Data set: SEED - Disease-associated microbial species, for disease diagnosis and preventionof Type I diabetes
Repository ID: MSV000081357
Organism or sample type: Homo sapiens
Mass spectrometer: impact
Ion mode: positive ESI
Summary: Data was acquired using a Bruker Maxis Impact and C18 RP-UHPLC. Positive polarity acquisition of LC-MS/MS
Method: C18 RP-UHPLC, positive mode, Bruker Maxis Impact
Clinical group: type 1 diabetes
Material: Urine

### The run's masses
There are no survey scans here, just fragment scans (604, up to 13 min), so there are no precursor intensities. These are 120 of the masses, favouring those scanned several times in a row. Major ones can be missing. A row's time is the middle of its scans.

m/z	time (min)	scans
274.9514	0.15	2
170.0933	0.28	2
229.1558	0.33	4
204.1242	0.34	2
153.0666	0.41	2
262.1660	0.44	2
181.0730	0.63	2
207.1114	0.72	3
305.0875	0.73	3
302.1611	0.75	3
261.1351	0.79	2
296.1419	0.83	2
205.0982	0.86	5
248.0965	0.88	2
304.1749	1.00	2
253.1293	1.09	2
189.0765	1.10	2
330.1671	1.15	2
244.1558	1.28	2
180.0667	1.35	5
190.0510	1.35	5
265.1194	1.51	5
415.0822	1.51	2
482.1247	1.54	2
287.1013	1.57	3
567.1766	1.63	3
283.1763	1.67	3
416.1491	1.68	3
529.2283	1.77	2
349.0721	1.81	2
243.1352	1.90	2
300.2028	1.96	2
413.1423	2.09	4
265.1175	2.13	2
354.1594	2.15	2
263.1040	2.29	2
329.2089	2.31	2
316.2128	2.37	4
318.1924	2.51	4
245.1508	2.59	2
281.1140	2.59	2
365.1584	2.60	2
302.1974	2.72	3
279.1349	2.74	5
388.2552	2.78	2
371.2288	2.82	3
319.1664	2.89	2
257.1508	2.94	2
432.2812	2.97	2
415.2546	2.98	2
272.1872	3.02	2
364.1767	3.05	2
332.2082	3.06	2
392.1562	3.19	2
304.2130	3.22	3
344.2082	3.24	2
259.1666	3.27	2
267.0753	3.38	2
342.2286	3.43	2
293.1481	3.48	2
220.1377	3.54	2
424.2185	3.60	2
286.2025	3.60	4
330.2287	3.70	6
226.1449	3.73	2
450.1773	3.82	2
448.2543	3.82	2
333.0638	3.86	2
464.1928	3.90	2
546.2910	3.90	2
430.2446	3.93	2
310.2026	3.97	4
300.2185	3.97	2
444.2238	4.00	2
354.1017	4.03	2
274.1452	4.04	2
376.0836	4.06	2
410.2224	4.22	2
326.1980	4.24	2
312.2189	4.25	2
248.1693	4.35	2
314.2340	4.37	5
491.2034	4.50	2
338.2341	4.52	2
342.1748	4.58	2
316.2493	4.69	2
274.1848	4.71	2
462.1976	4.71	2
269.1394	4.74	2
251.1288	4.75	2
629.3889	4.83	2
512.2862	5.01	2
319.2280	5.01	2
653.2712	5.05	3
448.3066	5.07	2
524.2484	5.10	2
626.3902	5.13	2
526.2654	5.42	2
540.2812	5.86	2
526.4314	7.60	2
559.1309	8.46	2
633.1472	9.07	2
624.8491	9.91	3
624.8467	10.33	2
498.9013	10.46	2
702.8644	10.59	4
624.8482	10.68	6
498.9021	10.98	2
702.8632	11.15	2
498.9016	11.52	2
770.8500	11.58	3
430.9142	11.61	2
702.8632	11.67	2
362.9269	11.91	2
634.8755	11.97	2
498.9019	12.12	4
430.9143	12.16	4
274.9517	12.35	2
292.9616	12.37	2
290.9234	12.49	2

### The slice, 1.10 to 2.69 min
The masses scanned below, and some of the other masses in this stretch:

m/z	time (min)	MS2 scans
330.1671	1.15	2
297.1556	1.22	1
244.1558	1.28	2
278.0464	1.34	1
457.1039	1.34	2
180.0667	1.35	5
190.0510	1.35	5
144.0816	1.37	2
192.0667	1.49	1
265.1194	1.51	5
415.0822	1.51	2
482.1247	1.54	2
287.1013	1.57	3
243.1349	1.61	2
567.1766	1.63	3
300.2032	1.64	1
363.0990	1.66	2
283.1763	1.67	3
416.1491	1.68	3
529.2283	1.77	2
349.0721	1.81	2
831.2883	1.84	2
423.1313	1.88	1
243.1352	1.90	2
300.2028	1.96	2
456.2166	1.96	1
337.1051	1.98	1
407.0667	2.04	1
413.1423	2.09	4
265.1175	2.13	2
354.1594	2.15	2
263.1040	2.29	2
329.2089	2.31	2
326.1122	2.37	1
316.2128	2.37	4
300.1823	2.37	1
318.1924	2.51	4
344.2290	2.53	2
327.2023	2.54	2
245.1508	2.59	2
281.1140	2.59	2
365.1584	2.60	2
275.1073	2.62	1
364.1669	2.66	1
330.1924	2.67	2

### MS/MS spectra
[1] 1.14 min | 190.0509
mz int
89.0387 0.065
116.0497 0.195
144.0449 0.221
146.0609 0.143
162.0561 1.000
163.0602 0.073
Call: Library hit: Kynurenic acid; C10H7NO3; [M+H]+; c1ccc2c(=O)cc(C(=O)O)[nH]c2c1. The spectrum does not separate it from 1-oxo-1,2-dihydroisoquinoline-3-carboxylic acid (O=C(O)c1cc2ccccc2c(=O)[nH]1). (Organoheterocyclic compounds > Quinolines and derivatives).
Assigned peaks:
  89.0387 C7H5+ (C3H3NO3 lost)
  116.0497 C8H6N+ (C2H2O3 lost)
  144.0449 C9H6NO+ (CH2O2 lost)
  162.0561 C9H8NO2+ (CO lost)

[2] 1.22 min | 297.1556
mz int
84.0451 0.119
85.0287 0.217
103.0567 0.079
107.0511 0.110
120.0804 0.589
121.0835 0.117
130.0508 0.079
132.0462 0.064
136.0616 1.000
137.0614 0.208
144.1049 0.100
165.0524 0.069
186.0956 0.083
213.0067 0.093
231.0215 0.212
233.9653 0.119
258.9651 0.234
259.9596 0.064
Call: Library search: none. No formula scored well. Small ions: 130.0508 C5H8NO3+, 85.0287 C4H5O2+, 84.0451 C4H6NO+.

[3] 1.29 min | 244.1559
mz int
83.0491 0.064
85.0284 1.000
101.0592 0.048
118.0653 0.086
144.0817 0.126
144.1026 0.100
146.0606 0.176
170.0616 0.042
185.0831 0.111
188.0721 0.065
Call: Ion formula C12H22NO4+; adduct and structure open. Likely class: Fatty Acyls.
Assigned peaks:
  83.0491 C5H7O+ (C7H15NO3 lost)
  85.0284 C4H5O2+ (C8H17NO2 lost)
  101.0592 C5H9O2+ (C7H13NO2 lost)
  118.0653 C8H8N+
  144.0817 C10H10N+
  144.1026 C7H14NO2+ (C5H8O2 lost)
  146.0606 C9H8NO+

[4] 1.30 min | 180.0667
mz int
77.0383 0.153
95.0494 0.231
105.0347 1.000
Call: Ion formula C9H10NO3+; adduct and structure open. Likely class: Benzene and substituted derivatives.
Assigned peaks:
  77.0383 C6H5+ (C3H5NO3 lost)
  95.0494 C6H7O+ (C3H3NO2 lost)
  105.0347 C7H5O+ (C2H5NO2 lost)

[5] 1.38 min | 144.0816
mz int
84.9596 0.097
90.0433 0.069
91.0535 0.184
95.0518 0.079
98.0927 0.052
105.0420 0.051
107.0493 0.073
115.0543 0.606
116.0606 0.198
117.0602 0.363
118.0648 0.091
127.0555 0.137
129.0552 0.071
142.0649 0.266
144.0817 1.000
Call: Best ion formula, uncertain: C10H10N+. This ion alone may not settle the call.

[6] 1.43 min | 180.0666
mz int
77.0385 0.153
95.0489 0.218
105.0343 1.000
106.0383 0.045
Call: Ion formula C9H10NO3+; adduct and structure open. Likely class: Benzene and substituted derivatives.
Assigned peaks:
  77.0385 C6H5+ (C3H5NO3 lost)
  95.0489 C6H7O+ (C3H3NO2 lost)
  105.0343 C7H5O+ (C2H5NO2 lost)

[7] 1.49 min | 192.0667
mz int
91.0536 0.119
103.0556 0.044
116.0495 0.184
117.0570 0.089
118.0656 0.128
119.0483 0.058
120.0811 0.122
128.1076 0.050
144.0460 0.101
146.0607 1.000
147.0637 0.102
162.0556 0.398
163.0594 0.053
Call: Ion C10H10NO3+, likely [M+H]+ of C10H9NO3; structure open. Likely class: Indoles and derivatives.
Assigned peaks:
  91.0536 C7H7+ (C3H3NO3 lost)
  103.0556 C8H7+ (C2H3NO3 lost)
  116.0495 C8H6N+ (C2H4O3 lost)
  118.0656 C8H8N+ (C2H2O3 lost)
  120.0811 C8H10N+ (C2O3 lost)
  146.0607 C9H8NO+ (CH2O2 lost)
  162.0556 C9H8NO2+ (CH2O lost)

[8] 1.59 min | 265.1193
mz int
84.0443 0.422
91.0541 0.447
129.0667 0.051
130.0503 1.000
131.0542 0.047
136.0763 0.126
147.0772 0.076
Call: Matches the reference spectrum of Phenylacetylglutamine. Formula C13H16N2O4, ion [M+H]+, structure NC(=O)CCC(NC(=O)Cc1ccccc1)C(=O)O. Compound class: Organic acids and derivatives > Carboxylic acids and derivatives.
Assigned peaks:
  84.0443 C4H6NO+ (C9H11NO3 lost)
  91.0541 C7H7+ benzyl/tropylium
  129.0667 C5H9N2O2+ (C8H8O2 lost)
  130.0503 C5H8NO3+ (C8H9NO lost)
  136.0763 C8H10NO+ (C5H7NO3 lost)
  147.0772 C5H11N2O3+ (C8H6O lost)

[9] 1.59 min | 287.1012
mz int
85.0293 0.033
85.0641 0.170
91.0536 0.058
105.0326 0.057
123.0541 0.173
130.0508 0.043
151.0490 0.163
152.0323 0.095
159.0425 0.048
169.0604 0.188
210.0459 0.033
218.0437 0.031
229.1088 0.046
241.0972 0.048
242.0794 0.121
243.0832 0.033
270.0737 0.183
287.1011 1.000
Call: Elutes with scan 8, and together they fit one molecule, C13H16N2O4, as [M+H]+ there and [M+Na]+ here. Likely Phenylacetylglutamine, NC(=O)CCC(NC(=O)Cc1ccccc1)C(=O)O (C13H16N2O4, [M+Na]+). Likely class: Carboxylic acids and derivatives.
Assigned peaks:
  85.0293 C4H5O2+
  91.0536 C7H7+ benzyl/tropylium
  123.0541 C4H8N2NaO+ (C9H8O3 lost)
  130.0508 C5H8NO3+ (C8H8NNaO lost)
  151.0490 C5H8N2NaO2+ (C8H8O2 lost)
  152.0323 C5H7NNaO3+ (C8H9NO lost)
  159.0425 C8H8NaO2+ (C5H8N2O2 lost)
  169.0604 C7H9N2O3+ (C6H7NaO lost)
  218.0437 C9H9NNaO4+ (C4H7N lost)
  229.1088 C12H16NNaO2+•
  242.0794 C12H13NNaO3+ (CH3NO lost)
  270.0737 C13H13NNaO4+ (NH3 lost)
  287.1011 C13H16N2NaO4+ precursor
Candidates for C13H16N2O4 [M+Na]+, with the chance of each:
  Phenylacetylglutamine, NC(=O)CCC(NC(=O)Cc1ccccc1)C(=O)O: 0.89
  other: 0.11

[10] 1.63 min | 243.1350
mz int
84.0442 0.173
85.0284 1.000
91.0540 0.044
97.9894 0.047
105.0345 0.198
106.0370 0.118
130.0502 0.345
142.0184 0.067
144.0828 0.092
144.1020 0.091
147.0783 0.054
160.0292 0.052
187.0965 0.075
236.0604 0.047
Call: Ion C11H19N2O4+, likely [M+H]+ of C11H18N2O4; structure open. Likely class: Carboxylic acids and derivatives.
Assigned peaks:
  84.0442 C4H6NO+ (C7H13NO3 lost)
  85.0284 C4H5O2+ (C7H14N2O2 lost)
  91.0540 C7H7+ (C4H12N2O4 lost)
  105.0345 C7H5O+
  130.0502 C5H8NO3+ (C6H11NO lost)
  144.1020 C7H14NO2+ (C4H5NO2 lost)
  187.0965 C9H15O4+ (C2H4N2 lost)

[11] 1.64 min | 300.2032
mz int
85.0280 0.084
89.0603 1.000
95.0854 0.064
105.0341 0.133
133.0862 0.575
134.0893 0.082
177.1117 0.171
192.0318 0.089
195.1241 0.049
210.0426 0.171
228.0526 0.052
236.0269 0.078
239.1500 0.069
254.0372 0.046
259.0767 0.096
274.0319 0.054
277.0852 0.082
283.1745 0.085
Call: Tentatively Hexaethylene glycol, OCCOCCOCCOCCOCCOCCO (C12H26O7, [M+NH4]+).
Assigned peaks:
  85.0280 C4H5O2+
  89.0603 C4H9O2+
  95.0854 C7H11+
  105.0341 C7H5O+
  133.0862 C6H13O3+
  195.1241 C8H19O5+ (C4H11NO2 lost)
  239.1500 C10H23O6+ (C2H7NO lost)
Candidates for C12H26O7 [M+NH4]+, with the chance of each:
  Hexaethylene glycol, OCCOCCOCCOCCOCCOCCO: 0.56
  other: 0.44

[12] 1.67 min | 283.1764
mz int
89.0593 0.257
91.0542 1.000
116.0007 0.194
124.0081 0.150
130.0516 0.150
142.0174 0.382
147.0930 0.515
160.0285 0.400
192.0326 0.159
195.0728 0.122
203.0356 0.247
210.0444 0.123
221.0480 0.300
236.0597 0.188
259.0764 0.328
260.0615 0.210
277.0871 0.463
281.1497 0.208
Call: Comes out with scan 11, and together they fit one molecule, C12H26O7, as [M+NH4]+ there and [M+H]+ here. [M+H]+ of C12H26O7; a weak lead is Hexaethylene glycol, OCCOCCOCCOCCOCCOCCO or something close to it. Some main peaks are unassigned, so the spectrum may be mixed.

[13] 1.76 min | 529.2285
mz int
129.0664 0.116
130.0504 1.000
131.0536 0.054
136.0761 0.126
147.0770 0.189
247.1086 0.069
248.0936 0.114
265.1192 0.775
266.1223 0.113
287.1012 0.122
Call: Ion formula C26H33N4O8+; adduct and structure open. Likely class: Carboxylic acids and derivatives.
Assigned peaks:
  129.0664 C5H9N2O2+
  130.0504 C5H8NO3+
  136.0761 C8H10NO+
  147.0770 C5H11N2O3+
  247.1086 C13H15N2O3+
  248.0936 C13H14NO4+
  265.1192 C13H17N2O4+
  287.1012 C12H17NO7+•

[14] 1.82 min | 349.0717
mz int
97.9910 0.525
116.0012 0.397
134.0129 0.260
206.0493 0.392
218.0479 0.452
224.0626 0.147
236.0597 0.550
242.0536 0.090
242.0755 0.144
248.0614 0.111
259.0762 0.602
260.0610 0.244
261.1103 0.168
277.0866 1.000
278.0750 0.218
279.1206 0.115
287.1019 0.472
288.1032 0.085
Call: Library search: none. Tentative formulas, best first: C12H17N2O8S+, score 0.28.

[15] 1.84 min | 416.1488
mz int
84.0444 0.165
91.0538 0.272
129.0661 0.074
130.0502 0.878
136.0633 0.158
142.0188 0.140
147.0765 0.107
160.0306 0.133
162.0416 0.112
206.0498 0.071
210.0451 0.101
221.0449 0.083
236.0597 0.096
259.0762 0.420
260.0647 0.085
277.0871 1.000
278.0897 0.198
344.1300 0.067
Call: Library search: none. No formula scored well. Small ions: 162.0416 C6H4N5O+, 147.0765 C5H11N2O3+, 130.0502 C5H8NO3+, 129.0661 C5H9N2O2+, 84.0444 C4H6NO+.

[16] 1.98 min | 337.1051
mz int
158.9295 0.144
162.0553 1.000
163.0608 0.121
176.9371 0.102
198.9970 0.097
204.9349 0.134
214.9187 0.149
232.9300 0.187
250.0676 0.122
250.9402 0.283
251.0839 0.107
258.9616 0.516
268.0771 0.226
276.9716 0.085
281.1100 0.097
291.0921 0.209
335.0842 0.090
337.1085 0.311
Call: Best ion formula, uncertain: C18H18NaO5+. This ion alone may not settle the call. Some main peaks are unassigned, so the spectrum may be mixed.

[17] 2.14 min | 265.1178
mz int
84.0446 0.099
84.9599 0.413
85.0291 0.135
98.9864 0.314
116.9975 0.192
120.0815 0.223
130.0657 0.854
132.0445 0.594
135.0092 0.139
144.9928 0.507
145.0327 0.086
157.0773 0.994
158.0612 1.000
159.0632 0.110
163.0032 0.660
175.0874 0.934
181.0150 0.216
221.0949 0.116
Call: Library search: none. No formula scored well. Small ions: 130.0657 C9H8N+, 120.0815 C8H10N+, 85.0291 C4H5O2+, 84.0446 C4H6NO+.

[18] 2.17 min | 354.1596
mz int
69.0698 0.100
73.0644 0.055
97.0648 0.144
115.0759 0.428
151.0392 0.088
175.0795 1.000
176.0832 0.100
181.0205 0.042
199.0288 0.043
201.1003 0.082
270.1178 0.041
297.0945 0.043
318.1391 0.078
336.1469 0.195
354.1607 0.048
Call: Best ion formula, uncertain: C14H28NO7S+.
Assigned peaks:
  69.0698 C5H9+
  73.0644 C4H9O+
  97.0648 C6H9O+
  115.0759 C6H11O2+
  151.0392 C8H7O3+
  175.0795 C8H15O2S+ (C6H13NO5 lost)
  270.1178 C13H20NO3S+
  318.1391 C14H24NO5S+ (2 H2O lost)
  354.1607 C14H28NO7S+ precursor

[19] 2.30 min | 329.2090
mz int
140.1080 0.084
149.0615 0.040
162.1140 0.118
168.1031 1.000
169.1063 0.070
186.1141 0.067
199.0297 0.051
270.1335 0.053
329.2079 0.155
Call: Ion C16H29N2O5+, likely [M+H]+ of C16H28N2O5; structure open.
Assigned peaks:
  140.1080 C8H14NO+ (C8H15NO4 lost)
  162.1140 C7H16NO3+ (C9H13NO2 lost)
  168.1031 C9H14NO2+ (C7H15NO3 lost)
  186.1141 C9H16NO3+ (C7H13NO2 lost)
  270.1335 C13H20NO5+ (C3H9N lost)
  329.2079 C16H29N2O5+ precursor
Candidates for C16H28N2O5 [M+H]+, with the chance of each:
  C[N+](C)(C)CC(CC(=O)[O-])OC(=O)CCC(=O)N1CCCCC1 (in silico): 0.17
  other: 0.83

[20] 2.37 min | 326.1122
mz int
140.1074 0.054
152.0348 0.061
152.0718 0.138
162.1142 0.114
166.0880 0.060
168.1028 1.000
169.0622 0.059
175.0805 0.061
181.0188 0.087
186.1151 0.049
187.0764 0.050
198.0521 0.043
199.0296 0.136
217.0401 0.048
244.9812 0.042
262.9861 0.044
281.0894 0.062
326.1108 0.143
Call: Ion C15H17N3NaO4+, likely [M+Na]+ of C15H17N3O4; structure open. Likely class: Carboxylic acids and derivatives.
Assigned peaks:
  140.1074 C8H14NO+ (C7H3N2NaO3 lost)
  152.0348 C7H6NO3+ (C8H11N2NaO lost)
  152.0718 C8H10NO2+ (C7H7N2NaO2 lost)
  168.1028 C9H14NO2+ (C6H3N2NaO2 lost)
  187.0764 C12H11O2+ (C3H6N3NaO2 lost)
  198.0521 C7H8N3O4+ (C8H9Na lost)
  281.0894 C14H14N2NaO3+ (CH3NO lost)
  326.1108 C15H17N3NaO4+ precursor
Candidates for C15H17N3O4 [M+Na]+, with the chance of each:
  indol-3-ylacetylglutamine, NC(=O)CCC(NC(=O)Cc1c[nH]c2ccccc12)C(=O)O: 0.35
  other: 0.65

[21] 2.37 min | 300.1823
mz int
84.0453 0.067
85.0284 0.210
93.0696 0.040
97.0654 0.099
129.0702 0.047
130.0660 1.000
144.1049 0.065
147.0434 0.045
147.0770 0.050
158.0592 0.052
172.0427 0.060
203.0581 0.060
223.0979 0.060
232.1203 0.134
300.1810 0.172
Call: Ion formula C15H26NO5+; adduct and structure open.
Assigned peaks:
  84.0453 C4H6NO+
  85.0284 C4H5O2+
  93.0696 C7H9+
  97.0654 C6H9O+
  129.0702 C10H9+
  130.0660 C9H8N+
  223.0979 C12H15O4+
  300.1810 C15H26NO5+ precursor

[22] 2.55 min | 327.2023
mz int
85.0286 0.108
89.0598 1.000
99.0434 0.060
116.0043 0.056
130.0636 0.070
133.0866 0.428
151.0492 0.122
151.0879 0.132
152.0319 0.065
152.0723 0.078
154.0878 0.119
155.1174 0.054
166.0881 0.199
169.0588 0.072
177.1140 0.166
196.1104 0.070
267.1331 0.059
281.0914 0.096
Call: Best structure, with high confidence: heptaethylene glycol, OCCOCCOCCOCCOCCOCCOCCO (C14H30O8, [M+H]+). Likely class: Organooxygen compounds.
Assigned peaks:
  85.0286 C4H5O2+
  89.0598 C4H9O2+
  99.0434 C5H7O2+
  133.0866 C6H13O3+ (C8H18O5 lost)
Candidates for C14H30O8 [M+H]+, with the chance of each:
  heptaethylene glycol, OCCOCCOCCOCCOCCOCCOCCO: 0.97
  other: 0.03

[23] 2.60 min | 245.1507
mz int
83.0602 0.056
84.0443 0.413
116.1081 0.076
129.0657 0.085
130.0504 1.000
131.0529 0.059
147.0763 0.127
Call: [M+H]+ of C11H20N2O4; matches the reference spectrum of CCCCCC(=O)NC(CCC(N)=O)C(=O)O.
Assigned peaks:
  83.0602 C4H7N2+ (C7H14O4 lost)
  84.0443 C4H6NO+ (C7H15NO3 lost)
  116.1081 C6H14NO+ (C5H7NO3 lost)
  129.0657 C5H9N2O2+ (C6H12O2 lost)
  130.0504 C5H8NO3+ (C6H13NO lost)
  147.0763 C5H11N2O3+ (C6H10O lost)

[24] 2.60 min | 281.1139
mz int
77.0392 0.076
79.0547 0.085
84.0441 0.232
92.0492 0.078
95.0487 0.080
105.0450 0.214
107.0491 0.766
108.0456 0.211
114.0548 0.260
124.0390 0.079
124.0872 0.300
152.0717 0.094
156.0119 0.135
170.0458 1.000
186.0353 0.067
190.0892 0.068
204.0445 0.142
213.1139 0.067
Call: Ion C13H17N2O5+, likely [M+H]+ of C13H16N2O5; structure open.
Assigned peaks:
  77.0392 C6H5+
  79.0547 C6H7+
  84.0441 C4H6NO+ (C9H11NO4 lost)
  92.0492 C6H6N+ (C7H11NO5 lost)
  95.0487 C6H7O+ (C7H10N2O4 lost)
  105.0450 C6H5N2+ (C7H12O5 lost)
  107.0491 C7H7O+ (C6H10N2O4 lost)
  108.0456 C6H6NO+ (C7H11NO4 lost)
  114.0548 C5H8NO2+ (C8H9NO3 lost)
  124.0390 C6H6NO2+ (C7H11NO3 lost)
  152.0717 C8H10NO2+ (C5H7NO3 lost)
  170.0458 C7H8NO4+ (C6H9NO lost)
Candidates for C13H16N2O5 [M+H]+, with the chance of each:
  5-amino-5-oxo-2-[(2-phenoxyacetyl)amino]pentanoic acid, NC(=O)CCC(NC(=O)COc1ccccc1)C(=O)O (in silico): 0.22
  other: 0.78

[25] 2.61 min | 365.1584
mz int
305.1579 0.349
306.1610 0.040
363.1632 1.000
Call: Appears at about the same time as scan 22, and together they fit one molecule, C14H30O8, as [M+H]+ there and [M+K]+ here. So this ion is probably C14H30KO8+.

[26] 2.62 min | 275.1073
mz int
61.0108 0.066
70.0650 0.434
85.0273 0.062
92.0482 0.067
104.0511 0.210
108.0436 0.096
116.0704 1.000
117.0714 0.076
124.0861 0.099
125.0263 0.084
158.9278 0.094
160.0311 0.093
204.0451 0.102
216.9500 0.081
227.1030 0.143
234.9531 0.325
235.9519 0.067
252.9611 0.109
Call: Ion C11H19N2O4S+, likely [M+H]+ of C11H18N2O4S; structure open.
Assigned peaks:
  61.0108 C2H5S+
  70.0650 C4H8N+
  116.0704 C5H10NO2+ (C6H9NO2S lost)
  227.1030 C10H15N2O4+ (CH4S lost)
Candidates for C11H18N2O4S [M+H]+, with the chance of each:
  CSCCC(NC=O)C(=O)N1CCCC1C(=O)O (in silico): 0.21
  other: 0.79

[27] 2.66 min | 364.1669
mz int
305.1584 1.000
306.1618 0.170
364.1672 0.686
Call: Best ion formula, uncertain: C21H22N3O3+.

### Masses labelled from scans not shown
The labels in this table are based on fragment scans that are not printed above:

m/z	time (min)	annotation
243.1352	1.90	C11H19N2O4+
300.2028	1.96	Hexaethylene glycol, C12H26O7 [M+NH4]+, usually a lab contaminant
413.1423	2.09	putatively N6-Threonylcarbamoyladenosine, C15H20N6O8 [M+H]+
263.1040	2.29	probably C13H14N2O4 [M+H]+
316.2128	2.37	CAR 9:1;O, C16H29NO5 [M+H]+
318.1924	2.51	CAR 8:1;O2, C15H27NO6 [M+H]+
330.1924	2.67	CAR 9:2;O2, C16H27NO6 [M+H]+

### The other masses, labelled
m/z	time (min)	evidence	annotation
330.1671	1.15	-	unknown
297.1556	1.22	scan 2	unknown
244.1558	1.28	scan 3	C12H22NO4+
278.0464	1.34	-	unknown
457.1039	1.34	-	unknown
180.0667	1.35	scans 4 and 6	C9H10NO3+
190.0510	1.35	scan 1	putatively Kynurenic acid or an isomer, C10H7NO3 [M+H]+
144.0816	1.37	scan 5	tentatively C10H10N+
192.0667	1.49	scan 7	probably C10H9NO3 [M+H]+
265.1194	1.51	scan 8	putatively Phenylacetylglutamine, C13H16N2O4 [M+H]+
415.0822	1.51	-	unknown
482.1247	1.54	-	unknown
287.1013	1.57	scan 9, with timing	probably [M+Na]+ of the molecule that gives 265.1194 (putatively Phenylacetylglutamine)
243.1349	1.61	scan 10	probably C11H18N2O4 [M+H]+
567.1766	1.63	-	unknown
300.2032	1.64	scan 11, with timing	probably [M+NH4]+ of the molecule that gives 283.1763 (tentatively Hexaethylene glycol or an isomer), usually a lab contaminant
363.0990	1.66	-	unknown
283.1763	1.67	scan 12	tentatively Hexaethylene glycol or an isomer, C12H26O7 [M+H]+ (the spectrum may be mixed), usually a lab contaminant
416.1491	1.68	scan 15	unknown
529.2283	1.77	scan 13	C26H33N4O8+
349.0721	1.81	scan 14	unknown
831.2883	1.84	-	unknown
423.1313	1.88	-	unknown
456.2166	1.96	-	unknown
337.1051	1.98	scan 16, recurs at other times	tentatively C18H18NaO5+ (the spectrum may be mixed) (perhaps background, or a peak's tail)
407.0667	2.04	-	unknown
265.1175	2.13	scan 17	unknown
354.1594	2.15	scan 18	tentatively C14H28NO7S+
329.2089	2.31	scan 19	probably C16H28N2O5 [M+H]+
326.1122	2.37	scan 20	probably C15H17N3O4 [M+Na]+
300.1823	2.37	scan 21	C15H26NO5+
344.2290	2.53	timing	probably [M+NH4]+ of the molecule that gives 327.2023 (heptaethylene glycol), usually a lab contaminant
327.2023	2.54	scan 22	heptaethylene glycol, C14H30O8 [M+H]+, usually a lab contaminant
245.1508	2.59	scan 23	putatively CCCCCC(=O)NC(CCC(N)=O)C(=O)O, C11H20N2O4 [M+H]+
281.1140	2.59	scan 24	probably C13H16N2O5 [M+H]+
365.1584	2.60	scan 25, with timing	probably [M+K]+ of the molecule that gives 327.2023 (heptaethylene glycol), usually a lab contaminant
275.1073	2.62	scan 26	probably C11H18N2O4S [M+H]+
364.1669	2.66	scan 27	tentatively C21H22N3O3+

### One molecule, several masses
- At 1.51 min, 2 masses probably come from one molecule, putatively Phenylacetylglutamine (C13H16N2O4): 265.1194 [M+H]+ and 287.1013 [M+Na]+.
- At 1.67 min, 2 masses probably come from one molecule, tentatively Hexaethylene glycol or an isomer (C12H26O7), usually a lab contaminant: 283.1763 [M+H]+ and 300.2032 [M+NH4]+.
- At 2.54 min, 3 masses probably come from one molecule, heptaethylene glycol (C14H30O8), usually a lab contaminant: 327.2023 [M+H]+, 344.2290 [M+NH4]+ and 365.1584 [M+K]+.